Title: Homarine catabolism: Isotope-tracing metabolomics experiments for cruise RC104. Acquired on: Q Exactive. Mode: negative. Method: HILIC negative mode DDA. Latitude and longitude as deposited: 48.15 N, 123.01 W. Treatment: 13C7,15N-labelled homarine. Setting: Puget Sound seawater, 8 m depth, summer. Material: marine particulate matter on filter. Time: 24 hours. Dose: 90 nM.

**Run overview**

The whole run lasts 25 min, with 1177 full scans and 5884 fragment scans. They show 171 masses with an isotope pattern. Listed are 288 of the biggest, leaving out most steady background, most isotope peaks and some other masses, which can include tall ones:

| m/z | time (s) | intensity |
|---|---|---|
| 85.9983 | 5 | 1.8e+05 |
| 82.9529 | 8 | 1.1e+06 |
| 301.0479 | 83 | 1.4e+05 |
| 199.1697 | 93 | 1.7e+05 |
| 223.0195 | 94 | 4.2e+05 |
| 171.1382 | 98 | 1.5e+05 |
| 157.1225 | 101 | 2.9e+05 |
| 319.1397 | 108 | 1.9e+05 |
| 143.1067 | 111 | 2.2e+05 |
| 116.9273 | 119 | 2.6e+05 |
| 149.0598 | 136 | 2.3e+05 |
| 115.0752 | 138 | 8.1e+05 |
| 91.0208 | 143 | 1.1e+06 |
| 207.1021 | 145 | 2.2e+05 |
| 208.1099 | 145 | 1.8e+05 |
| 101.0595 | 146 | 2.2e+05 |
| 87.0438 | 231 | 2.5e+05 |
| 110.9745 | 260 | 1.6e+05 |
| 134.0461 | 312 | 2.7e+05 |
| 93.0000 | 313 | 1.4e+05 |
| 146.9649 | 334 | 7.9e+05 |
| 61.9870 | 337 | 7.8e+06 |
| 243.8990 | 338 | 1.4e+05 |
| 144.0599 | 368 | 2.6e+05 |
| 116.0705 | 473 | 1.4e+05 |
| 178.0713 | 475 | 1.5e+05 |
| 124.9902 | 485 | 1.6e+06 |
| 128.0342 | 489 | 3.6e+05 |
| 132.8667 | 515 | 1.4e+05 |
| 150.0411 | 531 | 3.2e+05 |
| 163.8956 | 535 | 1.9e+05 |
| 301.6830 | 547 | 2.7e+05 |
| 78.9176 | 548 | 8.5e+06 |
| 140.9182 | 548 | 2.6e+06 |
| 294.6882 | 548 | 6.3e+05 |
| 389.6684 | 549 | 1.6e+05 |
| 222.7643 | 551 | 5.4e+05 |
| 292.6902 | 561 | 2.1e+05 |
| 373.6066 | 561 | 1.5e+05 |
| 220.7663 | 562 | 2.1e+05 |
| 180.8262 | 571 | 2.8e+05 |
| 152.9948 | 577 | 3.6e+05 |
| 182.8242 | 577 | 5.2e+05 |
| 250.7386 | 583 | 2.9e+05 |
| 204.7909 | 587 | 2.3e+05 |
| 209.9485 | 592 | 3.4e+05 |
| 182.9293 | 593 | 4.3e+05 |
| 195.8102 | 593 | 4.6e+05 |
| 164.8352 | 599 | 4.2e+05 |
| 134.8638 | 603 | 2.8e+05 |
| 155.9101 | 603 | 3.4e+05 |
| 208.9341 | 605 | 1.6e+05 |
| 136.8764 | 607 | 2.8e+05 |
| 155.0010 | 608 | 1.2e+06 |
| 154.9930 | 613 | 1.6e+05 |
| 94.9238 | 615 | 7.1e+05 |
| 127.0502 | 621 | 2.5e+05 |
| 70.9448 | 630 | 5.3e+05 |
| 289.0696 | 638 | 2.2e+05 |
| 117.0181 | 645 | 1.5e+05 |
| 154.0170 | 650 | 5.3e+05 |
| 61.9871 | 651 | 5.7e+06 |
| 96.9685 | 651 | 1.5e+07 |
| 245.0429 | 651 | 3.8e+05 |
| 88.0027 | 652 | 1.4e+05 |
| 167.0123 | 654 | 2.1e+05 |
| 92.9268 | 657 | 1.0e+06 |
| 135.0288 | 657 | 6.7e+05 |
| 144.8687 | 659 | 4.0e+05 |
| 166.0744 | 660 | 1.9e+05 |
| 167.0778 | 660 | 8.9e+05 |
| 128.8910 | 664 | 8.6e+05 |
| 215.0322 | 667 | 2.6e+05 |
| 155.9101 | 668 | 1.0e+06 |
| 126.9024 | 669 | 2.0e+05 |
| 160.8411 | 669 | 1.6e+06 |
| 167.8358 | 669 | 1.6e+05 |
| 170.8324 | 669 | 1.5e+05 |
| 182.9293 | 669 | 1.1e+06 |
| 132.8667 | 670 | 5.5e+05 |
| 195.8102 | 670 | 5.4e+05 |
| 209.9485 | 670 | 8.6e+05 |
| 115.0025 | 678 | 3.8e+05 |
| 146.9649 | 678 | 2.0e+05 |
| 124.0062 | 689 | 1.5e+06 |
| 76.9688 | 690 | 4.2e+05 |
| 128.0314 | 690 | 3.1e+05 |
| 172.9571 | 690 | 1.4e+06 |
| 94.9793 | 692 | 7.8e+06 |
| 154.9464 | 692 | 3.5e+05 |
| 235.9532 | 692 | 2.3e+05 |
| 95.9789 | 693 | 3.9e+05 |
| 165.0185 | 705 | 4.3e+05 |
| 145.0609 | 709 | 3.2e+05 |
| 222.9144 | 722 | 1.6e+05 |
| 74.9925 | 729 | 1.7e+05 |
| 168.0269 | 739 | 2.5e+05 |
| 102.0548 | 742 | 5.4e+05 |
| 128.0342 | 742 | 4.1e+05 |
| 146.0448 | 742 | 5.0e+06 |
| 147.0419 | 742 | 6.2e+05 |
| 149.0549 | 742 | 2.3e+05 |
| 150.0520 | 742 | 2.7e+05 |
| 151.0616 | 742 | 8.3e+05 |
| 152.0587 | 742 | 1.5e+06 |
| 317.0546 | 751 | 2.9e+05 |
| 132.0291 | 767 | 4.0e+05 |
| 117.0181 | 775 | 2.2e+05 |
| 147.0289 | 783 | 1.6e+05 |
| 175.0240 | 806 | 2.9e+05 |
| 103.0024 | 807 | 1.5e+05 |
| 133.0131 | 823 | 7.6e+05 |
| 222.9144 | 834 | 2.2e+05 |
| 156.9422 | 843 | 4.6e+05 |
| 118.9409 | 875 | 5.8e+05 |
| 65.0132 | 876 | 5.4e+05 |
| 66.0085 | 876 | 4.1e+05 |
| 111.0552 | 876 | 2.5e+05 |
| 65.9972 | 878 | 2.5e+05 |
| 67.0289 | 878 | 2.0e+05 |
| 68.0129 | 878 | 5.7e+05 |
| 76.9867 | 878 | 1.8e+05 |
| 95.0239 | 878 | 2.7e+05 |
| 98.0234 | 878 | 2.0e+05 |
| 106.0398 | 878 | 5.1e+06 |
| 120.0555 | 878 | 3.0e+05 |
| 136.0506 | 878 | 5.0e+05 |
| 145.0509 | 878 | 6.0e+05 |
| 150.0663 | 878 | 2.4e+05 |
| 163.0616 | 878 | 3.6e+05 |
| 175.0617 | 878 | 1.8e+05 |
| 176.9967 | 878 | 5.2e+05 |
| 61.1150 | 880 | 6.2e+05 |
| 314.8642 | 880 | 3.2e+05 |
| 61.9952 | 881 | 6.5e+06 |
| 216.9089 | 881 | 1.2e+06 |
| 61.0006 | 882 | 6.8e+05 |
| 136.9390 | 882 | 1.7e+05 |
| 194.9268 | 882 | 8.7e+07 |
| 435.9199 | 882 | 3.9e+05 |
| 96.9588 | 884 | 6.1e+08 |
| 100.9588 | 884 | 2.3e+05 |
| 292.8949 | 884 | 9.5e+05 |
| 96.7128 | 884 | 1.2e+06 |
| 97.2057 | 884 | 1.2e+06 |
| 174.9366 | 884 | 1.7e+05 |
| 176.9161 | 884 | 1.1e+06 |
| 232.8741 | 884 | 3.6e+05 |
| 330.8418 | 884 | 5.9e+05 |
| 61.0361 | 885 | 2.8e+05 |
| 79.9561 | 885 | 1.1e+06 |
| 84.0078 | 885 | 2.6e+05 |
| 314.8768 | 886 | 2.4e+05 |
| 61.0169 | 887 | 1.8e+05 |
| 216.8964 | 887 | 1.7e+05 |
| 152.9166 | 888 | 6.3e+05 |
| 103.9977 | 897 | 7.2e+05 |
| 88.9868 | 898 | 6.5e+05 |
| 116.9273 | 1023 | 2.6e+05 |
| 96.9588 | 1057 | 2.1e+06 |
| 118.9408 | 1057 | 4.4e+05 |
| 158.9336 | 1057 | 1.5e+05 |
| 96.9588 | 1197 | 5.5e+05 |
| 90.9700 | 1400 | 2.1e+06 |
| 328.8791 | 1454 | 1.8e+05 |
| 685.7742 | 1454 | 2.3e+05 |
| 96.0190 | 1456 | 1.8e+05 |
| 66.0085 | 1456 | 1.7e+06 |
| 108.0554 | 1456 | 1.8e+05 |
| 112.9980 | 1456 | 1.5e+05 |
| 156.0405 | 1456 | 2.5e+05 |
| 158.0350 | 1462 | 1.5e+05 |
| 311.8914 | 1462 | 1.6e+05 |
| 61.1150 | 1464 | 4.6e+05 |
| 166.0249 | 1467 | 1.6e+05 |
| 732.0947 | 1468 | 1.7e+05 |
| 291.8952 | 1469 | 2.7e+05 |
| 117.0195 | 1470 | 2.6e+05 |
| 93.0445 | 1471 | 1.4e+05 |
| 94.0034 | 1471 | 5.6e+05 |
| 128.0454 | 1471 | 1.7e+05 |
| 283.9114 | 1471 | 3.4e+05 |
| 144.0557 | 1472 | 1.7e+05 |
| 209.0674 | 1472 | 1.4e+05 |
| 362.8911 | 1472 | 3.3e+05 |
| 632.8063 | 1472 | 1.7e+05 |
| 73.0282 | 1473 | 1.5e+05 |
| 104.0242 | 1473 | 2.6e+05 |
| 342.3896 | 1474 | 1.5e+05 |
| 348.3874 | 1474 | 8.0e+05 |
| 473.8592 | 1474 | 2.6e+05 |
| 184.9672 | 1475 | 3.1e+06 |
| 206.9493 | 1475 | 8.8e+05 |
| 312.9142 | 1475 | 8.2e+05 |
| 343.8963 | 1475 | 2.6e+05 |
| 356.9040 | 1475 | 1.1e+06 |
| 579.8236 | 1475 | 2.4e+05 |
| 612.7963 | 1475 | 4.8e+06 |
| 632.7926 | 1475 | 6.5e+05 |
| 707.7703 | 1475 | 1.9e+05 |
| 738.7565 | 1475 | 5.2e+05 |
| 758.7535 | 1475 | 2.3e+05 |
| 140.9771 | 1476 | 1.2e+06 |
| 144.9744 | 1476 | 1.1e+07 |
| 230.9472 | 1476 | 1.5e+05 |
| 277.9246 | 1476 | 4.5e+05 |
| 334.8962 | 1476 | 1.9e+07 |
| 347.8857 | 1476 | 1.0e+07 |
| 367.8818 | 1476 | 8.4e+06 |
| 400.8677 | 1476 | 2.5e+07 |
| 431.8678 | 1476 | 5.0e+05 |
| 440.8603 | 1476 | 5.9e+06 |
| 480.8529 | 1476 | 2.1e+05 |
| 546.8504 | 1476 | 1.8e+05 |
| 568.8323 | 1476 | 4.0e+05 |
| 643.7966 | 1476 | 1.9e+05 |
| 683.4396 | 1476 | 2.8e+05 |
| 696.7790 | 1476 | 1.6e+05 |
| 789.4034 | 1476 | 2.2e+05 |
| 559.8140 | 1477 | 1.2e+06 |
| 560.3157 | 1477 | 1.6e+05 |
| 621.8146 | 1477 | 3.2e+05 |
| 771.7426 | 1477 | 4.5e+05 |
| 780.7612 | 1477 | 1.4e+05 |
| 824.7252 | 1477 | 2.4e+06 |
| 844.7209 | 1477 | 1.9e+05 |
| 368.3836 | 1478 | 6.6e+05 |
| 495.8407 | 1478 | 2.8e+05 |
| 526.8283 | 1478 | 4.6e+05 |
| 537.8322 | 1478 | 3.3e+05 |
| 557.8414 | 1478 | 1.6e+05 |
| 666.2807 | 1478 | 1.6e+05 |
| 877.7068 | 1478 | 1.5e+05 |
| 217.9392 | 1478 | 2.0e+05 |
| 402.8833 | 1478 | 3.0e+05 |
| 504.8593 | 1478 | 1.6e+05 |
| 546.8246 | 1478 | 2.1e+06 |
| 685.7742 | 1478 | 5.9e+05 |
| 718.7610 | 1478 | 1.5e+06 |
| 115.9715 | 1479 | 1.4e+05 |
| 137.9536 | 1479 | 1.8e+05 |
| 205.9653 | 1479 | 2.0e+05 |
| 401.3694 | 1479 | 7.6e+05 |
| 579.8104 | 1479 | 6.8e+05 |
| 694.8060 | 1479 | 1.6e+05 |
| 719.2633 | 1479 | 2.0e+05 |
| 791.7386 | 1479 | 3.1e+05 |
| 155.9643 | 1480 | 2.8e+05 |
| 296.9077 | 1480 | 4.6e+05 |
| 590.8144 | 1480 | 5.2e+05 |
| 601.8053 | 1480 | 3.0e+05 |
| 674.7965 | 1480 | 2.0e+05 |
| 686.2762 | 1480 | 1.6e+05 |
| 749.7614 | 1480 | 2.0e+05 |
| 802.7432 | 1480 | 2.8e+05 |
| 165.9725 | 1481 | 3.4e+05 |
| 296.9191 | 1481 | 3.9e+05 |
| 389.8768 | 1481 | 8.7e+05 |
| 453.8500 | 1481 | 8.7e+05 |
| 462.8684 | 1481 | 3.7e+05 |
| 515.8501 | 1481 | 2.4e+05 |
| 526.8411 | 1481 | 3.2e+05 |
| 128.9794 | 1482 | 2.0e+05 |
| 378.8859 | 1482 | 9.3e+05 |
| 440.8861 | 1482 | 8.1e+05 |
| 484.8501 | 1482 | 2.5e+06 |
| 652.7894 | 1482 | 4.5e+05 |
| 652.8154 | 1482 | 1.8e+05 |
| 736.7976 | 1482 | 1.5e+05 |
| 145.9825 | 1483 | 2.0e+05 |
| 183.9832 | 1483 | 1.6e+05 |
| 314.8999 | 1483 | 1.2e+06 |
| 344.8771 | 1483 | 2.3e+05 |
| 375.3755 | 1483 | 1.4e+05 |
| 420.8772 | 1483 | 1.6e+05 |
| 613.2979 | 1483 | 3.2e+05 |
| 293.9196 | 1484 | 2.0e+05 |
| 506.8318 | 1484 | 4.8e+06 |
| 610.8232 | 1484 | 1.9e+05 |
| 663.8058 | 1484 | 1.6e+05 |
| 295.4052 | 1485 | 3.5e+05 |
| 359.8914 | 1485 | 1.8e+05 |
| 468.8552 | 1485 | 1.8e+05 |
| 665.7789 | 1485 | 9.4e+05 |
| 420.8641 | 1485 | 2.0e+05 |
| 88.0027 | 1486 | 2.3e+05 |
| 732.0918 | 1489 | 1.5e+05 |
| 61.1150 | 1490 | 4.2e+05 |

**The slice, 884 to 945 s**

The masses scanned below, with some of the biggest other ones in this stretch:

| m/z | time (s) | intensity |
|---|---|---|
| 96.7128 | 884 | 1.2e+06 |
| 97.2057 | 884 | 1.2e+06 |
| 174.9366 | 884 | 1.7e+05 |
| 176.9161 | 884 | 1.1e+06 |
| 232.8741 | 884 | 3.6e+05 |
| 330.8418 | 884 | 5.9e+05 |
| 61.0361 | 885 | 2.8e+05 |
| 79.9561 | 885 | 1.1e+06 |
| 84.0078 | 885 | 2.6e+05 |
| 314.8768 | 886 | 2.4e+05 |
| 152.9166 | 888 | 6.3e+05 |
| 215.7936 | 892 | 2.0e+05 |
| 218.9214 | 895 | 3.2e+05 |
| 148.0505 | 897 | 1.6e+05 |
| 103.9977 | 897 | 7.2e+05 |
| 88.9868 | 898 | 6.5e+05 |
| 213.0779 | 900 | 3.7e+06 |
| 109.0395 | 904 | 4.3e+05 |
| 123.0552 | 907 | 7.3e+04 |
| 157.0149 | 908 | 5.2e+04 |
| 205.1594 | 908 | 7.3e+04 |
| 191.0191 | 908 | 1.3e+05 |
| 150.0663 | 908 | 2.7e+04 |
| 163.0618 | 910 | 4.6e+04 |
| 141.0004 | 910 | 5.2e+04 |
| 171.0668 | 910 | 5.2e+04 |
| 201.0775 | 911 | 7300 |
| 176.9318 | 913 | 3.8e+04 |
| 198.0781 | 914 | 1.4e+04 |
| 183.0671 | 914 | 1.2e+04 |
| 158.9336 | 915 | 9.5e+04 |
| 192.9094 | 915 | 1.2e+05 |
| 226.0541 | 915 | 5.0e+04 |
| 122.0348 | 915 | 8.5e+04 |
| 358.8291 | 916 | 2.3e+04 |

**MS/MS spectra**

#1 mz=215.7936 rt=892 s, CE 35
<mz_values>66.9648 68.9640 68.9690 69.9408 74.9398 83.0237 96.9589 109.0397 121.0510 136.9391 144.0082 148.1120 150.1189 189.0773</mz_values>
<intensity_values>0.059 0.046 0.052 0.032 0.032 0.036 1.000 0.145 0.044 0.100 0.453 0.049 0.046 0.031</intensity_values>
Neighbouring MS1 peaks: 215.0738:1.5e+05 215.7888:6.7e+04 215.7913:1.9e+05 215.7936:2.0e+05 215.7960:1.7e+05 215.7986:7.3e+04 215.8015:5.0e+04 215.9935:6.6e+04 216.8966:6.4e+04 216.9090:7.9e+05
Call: Reads as inorganic or metal-containing ion. Estimated probability 0.80. The spectrum may be mixed.

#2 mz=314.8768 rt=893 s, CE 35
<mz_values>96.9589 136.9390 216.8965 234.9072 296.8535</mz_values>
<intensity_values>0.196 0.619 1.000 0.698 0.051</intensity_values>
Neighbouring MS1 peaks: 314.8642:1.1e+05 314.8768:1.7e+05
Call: Reads as inorganic or metal-containing ion. Estimated probability 0.80.

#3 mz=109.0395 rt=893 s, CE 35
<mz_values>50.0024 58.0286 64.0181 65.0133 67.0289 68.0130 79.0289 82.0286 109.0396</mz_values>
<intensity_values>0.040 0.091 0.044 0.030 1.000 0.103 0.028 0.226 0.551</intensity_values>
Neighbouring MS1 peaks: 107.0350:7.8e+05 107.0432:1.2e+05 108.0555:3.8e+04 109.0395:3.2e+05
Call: Neutral losses: HCN to 82.0286, C2H2O to 67.0289.

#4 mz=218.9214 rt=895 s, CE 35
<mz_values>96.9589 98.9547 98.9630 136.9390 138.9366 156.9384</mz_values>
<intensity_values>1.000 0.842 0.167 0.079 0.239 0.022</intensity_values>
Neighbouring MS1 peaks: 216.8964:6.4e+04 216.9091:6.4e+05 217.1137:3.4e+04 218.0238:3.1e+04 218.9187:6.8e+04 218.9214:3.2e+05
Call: Reads as inorganic or metal-containing ion. Estimated probability 0.65.

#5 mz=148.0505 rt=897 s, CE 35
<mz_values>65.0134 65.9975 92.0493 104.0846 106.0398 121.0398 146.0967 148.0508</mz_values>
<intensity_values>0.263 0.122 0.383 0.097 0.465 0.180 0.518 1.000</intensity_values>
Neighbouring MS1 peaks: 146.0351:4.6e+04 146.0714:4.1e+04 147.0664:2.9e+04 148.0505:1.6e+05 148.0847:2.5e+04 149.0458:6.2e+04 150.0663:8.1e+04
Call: Neutral losses: HCN to 121.0398, C2H2O to 106.0398.

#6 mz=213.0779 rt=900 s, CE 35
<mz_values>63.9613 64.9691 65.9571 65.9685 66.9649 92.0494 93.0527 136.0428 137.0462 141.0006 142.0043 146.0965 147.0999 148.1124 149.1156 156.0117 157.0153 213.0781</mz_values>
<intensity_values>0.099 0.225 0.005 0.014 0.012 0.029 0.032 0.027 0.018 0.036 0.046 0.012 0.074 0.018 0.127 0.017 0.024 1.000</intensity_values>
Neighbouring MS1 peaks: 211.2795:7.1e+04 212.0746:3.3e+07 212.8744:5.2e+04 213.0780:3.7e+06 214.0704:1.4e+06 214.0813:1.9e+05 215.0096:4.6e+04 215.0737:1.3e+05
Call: Neutral losses: C4H8 to 157.0153. Low-mass fragments fit 157.0153 C6H5O5-.

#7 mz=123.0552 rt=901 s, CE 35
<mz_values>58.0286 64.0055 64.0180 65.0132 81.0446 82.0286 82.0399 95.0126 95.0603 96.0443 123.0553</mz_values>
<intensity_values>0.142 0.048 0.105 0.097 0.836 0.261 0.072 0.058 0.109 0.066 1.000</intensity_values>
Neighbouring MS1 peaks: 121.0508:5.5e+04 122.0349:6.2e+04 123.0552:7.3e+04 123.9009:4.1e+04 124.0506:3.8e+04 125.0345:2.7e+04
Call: Neutral losses: CO to 95.0603, C2H2O to 81.0446.

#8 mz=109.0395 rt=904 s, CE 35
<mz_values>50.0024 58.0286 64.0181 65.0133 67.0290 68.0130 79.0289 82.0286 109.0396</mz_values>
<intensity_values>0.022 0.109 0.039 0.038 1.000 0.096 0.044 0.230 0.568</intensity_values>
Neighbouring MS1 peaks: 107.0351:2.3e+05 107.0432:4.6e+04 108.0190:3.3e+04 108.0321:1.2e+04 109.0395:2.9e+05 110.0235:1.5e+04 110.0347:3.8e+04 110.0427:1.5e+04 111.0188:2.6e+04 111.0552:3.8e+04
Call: Neutral losses: HCN to 82.0286, C2H2O to 67.0290.

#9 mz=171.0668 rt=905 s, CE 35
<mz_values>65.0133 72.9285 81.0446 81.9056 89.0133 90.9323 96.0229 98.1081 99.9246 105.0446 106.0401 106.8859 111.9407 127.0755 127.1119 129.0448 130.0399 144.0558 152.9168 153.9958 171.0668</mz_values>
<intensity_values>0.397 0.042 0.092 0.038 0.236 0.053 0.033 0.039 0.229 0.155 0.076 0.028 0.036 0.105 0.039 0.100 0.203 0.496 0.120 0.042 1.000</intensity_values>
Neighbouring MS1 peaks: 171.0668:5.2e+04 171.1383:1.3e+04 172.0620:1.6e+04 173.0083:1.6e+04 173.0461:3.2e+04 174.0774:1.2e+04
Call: Ion formula probably C9H7N4-. The call may need more than this one scan.

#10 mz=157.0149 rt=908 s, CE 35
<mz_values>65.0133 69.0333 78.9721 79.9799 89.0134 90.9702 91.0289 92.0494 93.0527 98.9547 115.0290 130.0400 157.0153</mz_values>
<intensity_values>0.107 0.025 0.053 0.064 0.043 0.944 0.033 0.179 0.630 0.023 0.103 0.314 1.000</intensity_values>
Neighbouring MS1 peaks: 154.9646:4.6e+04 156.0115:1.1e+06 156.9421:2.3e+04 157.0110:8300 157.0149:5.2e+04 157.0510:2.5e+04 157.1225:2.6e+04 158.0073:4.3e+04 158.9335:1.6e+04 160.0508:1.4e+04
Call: Ion formula probably C6H5O5-. This ion alone may not settle the call. Much of the strong signal is not assigned to this ion. The spectrum may be mixed.

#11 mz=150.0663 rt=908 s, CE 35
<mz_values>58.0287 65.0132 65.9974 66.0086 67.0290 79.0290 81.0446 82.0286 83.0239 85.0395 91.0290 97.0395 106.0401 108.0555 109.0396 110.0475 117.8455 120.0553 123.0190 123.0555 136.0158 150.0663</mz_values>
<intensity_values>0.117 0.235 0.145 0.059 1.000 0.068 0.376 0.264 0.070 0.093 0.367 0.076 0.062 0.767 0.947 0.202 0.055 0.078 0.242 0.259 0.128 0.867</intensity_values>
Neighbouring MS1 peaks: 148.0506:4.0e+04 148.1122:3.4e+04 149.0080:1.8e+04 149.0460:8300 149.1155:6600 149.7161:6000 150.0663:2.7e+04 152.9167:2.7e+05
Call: Neutral losses: HCN to 123.0555, C2H2O to 108.0555.

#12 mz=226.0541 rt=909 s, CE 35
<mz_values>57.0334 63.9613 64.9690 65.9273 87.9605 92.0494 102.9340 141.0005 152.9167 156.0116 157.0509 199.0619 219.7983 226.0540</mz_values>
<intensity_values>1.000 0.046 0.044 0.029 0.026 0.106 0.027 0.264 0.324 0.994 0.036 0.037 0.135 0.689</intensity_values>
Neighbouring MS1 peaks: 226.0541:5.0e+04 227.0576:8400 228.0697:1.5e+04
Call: Ion formula probably C10H12NO3S-. The call may need more than this one scan.

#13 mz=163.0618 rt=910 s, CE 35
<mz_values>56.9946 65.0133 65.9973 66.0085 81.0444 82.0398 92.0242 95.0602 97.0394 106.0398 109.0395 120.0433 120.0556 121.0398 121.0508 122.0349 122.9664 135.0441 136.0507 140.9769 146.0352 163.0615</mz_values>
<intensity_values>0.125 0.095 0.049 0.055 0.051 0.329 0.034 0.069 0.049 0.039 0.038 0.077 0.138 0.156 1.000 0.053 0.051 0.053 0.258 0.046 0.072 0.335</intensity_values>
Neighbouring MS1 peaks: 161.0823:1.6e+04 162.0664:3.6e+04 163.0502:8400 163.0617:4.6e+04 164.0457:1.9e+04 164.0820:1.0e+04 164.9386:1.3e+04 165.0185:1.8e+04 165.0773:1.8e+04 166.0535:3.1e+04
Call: Composition C7H7N4O-; not identified further. A better scan would help confirm this.

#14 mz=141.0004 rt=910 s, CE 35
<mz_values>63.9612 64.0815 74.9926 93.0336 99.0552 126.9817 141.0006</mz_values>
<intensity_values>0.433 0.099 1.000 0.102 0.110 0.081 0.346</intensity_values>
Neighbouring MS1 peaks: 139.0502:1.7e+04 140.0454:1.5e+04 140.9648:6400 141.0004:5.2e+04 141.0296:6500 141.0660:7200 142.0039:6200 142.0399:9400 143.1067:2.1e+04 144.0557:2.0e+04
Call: Reads as inorganic or metal-containing ion. A better scan would help confirm this. Estimated probability 0.78.

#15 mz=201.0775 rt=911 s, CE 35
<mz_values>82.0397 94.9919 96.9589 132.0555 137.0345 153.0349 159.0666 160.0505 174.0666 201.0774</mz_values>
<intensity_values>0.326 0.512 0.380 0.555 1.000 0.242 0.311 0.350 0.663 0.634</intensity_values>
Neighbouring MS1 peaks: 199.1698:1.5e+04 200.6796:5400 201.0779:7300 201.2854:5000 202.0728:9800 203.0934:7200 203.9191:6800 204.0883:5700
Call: Neutral losses: HCN to 174.0666, C2H2O to 159.0666. The spectrum may be mixed.

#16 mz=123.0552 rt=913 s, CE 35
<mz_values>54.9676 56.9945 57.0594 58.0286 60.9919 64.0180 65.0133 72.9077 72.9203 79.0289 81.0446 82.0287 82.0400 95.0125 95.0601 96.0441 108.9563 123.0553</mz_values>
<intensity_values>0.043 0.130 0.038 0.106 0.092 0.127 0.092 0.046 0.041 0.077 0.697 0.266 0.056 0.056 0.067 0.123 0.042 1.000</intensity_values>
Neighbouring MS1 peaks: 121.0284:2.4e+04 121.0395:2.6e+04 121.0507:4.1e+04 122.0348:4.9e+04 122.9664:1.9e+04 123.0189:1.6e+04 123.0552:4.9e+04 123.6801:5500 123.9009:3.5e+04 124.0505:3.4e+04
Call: Neutral losses: HCN to 96.0441, C2H2O to 81.0446.

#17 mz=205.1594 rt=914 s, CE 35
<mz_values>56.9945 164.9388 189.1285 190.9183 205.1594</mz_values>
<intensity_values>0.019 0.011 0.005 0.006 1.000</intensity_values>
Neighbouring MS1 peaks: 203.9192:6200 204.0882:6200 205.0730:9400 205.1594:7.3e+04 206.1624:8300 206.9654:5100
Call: Ion formula probably C14H21O-. A better scan would help confirm this.

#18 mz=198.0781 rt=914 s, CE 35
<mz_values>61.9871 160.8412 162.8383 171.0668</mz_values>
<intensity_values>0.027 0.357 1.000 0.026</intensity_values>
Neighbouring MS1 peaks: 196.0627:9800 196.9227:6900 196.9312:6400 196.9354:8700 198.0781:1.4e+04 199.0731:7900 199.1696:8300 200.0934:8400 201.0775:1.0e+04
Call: Ion formula probably C10H8N5-. A better scan would help confirm this. Much of the strong signal is not assigned to this ion.

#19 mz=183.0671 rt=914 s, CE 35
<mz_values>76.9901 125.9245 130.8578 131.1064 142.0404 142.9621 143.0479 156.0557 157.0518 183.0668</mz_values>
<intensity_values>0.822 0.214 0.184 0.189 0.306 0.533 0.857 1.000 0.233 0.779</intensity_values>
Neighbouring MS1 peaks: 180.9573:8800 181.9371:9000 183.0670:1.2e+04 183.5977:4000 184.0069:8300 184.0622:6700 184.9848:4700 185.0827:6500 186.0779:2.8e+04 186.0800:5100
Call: Ion formula probably C9H11O4-. A better scan would help confirm this. Much of the strong signal is not assigned to this ion.

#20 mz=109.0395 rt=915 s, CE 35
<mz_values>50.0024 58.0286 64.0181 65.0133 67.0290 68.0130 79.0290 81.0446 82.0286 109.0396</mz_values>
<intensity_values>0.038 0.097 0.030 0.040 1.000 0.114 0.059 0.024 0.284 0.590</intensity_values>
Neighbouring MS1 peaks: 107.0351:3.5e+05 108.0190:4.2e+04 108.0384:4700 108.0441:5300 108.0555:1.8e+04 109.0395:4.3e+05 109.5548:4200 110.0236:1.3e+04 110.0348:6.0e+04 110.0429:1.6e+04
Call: Neutral losses: HCN to 82.0286, C2H2O to 67.0290.

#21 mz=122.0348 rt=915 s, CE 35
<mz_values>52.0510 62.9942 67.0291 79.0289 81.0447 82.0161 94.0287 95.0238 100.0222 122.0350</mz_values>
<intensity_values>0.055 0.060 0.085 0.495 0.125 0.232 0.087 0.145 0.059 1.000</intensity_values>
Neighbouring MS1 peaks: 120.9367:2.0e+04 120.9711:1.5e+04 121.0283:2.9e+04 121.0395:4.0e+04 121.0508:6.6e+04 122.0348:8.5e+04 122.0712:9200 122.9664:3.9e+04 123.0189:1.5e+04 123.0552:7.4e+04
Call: Neutral losses: HCN to 95.0238, HNCO to 79.0289.

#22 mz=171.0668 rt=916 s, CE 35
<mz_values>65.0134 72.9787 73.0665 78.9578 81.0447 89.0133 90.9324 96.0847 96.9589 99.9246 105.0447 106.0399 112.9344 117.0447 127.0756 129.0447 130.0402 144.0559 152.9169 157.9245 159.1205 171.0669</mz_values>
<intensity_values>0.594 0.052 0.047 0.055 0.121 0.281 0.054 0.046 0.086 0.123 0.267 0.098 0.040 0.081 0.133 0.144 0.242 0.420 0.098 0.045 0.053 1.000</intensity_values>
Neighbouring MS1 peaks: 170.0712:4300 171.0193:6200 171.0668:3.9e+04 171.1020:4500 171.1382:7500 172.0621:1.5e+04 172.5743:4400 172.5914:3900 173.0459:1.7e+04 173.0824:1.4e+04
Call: Ion formula probably C9H7N4-. Possibly formed in the source.

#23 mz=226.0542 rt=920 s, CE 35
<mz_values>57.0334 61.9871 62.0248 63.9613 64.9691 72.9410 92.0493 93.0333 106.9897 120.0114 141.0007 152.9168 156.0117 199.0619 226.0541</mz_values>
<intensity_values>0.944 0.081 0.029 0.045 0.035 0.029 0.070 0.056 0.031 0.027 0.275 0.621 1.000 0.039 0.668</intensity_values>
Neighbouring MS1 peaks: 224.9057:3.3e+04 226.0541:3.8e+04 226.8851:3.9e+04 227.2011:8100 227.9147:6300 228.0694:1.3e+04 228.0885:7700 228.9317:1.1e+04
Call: Composition C10H12NO3S-; not identified further.

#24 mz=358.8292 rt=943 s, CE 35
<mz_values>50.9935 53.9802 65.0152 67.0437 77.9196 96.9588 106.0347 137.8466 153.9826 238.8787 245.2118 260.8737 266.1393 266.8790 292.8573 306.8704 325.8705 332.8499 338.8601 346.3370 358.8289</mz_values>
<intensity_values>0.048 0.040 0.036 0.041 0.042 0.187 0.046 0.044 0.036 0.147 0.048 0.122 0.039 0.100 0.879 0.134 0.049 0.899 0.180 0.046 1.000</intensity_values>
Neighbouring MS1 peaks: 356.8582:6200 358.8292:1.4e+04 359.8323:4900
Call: Reads as inorganic or metal-containing ion. Estimated probability 0.65.

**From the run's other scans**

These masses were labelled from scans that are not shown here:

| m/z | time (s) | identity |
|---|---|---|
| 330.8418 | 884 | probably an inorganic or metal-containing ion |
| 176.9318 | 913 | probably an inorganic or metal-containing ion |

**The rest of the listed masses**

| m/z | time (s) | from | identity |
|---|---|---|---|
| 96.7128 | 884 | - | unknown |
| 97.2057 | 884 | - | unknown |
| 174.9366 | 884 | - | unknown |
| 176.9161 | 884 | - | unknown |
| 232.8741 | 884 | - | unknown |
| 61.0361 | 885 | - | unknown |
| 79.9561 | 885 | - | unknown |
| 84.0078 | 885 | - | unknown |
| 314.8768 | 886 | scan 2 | probably an inorganic or metal-containing ion |
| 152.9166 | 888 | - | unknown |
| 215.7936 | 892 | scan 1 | probably an inorganic or metal-containing ion |
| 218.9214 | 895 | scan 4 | probably an inorganic or metal-containing ion |
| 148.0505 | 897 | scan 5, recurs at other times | unknown (perhaps background, or a peak's tail) |
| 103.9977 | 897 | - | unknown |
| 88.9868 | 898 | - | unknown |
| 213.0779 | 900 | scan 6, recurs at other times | unknown (perhaps background, or a peak's tail) |
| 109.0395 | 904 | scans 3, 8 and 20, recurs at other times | unknown (perhaps background, or a peak's tail) |
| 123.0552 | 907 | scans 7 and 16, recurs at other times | unknown (perhaps background, or a peak's tail) |
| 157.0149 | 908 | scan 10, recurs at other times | tentatively C6H5O5- (the spectrum may be mixed) (perhaps background, or a peak's tail) |
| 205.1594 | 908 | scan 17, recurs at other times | tentatively C14H21O- (perhaps background, or a peak's tail) |
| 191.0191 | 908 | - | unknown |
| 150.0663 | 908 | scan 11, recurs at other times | unknown (perhaps background, or a peak's tail) |
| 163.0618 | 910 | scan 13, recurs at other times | probably C7H7N4O- (perhaps background, or a peak's tail) |
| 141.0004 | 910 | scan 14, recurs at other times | probably an inorganic or metal-containing ion (perhaps background, or a peak's tail) |
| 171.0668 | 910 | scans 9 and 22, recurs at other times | tentatively C9H7N4- (perhaps background, or a peak's tail) |
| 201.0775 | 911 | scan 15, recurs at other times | unknown (perhaps background, or a peak's tail) |
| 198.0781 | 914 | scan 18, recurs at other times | tentatively C10H8N5- (the spectrum may be mixed) (perhaps background, or a peak's tail) |
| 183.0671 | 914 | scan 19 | tentatively C9H11O4- (the spectrum may be mixed) |
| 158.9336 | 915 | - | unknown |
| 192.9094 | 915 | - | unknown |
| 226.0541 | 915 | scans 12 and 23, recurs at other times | tentatively C10H12NO3S- (perhaps background, or a peak's tail) |
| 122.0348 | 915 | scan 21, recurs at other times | unknown (perhaps background, or a peak's tail) |
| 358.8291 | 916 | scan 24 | probably an inorganic or metal-containing ion |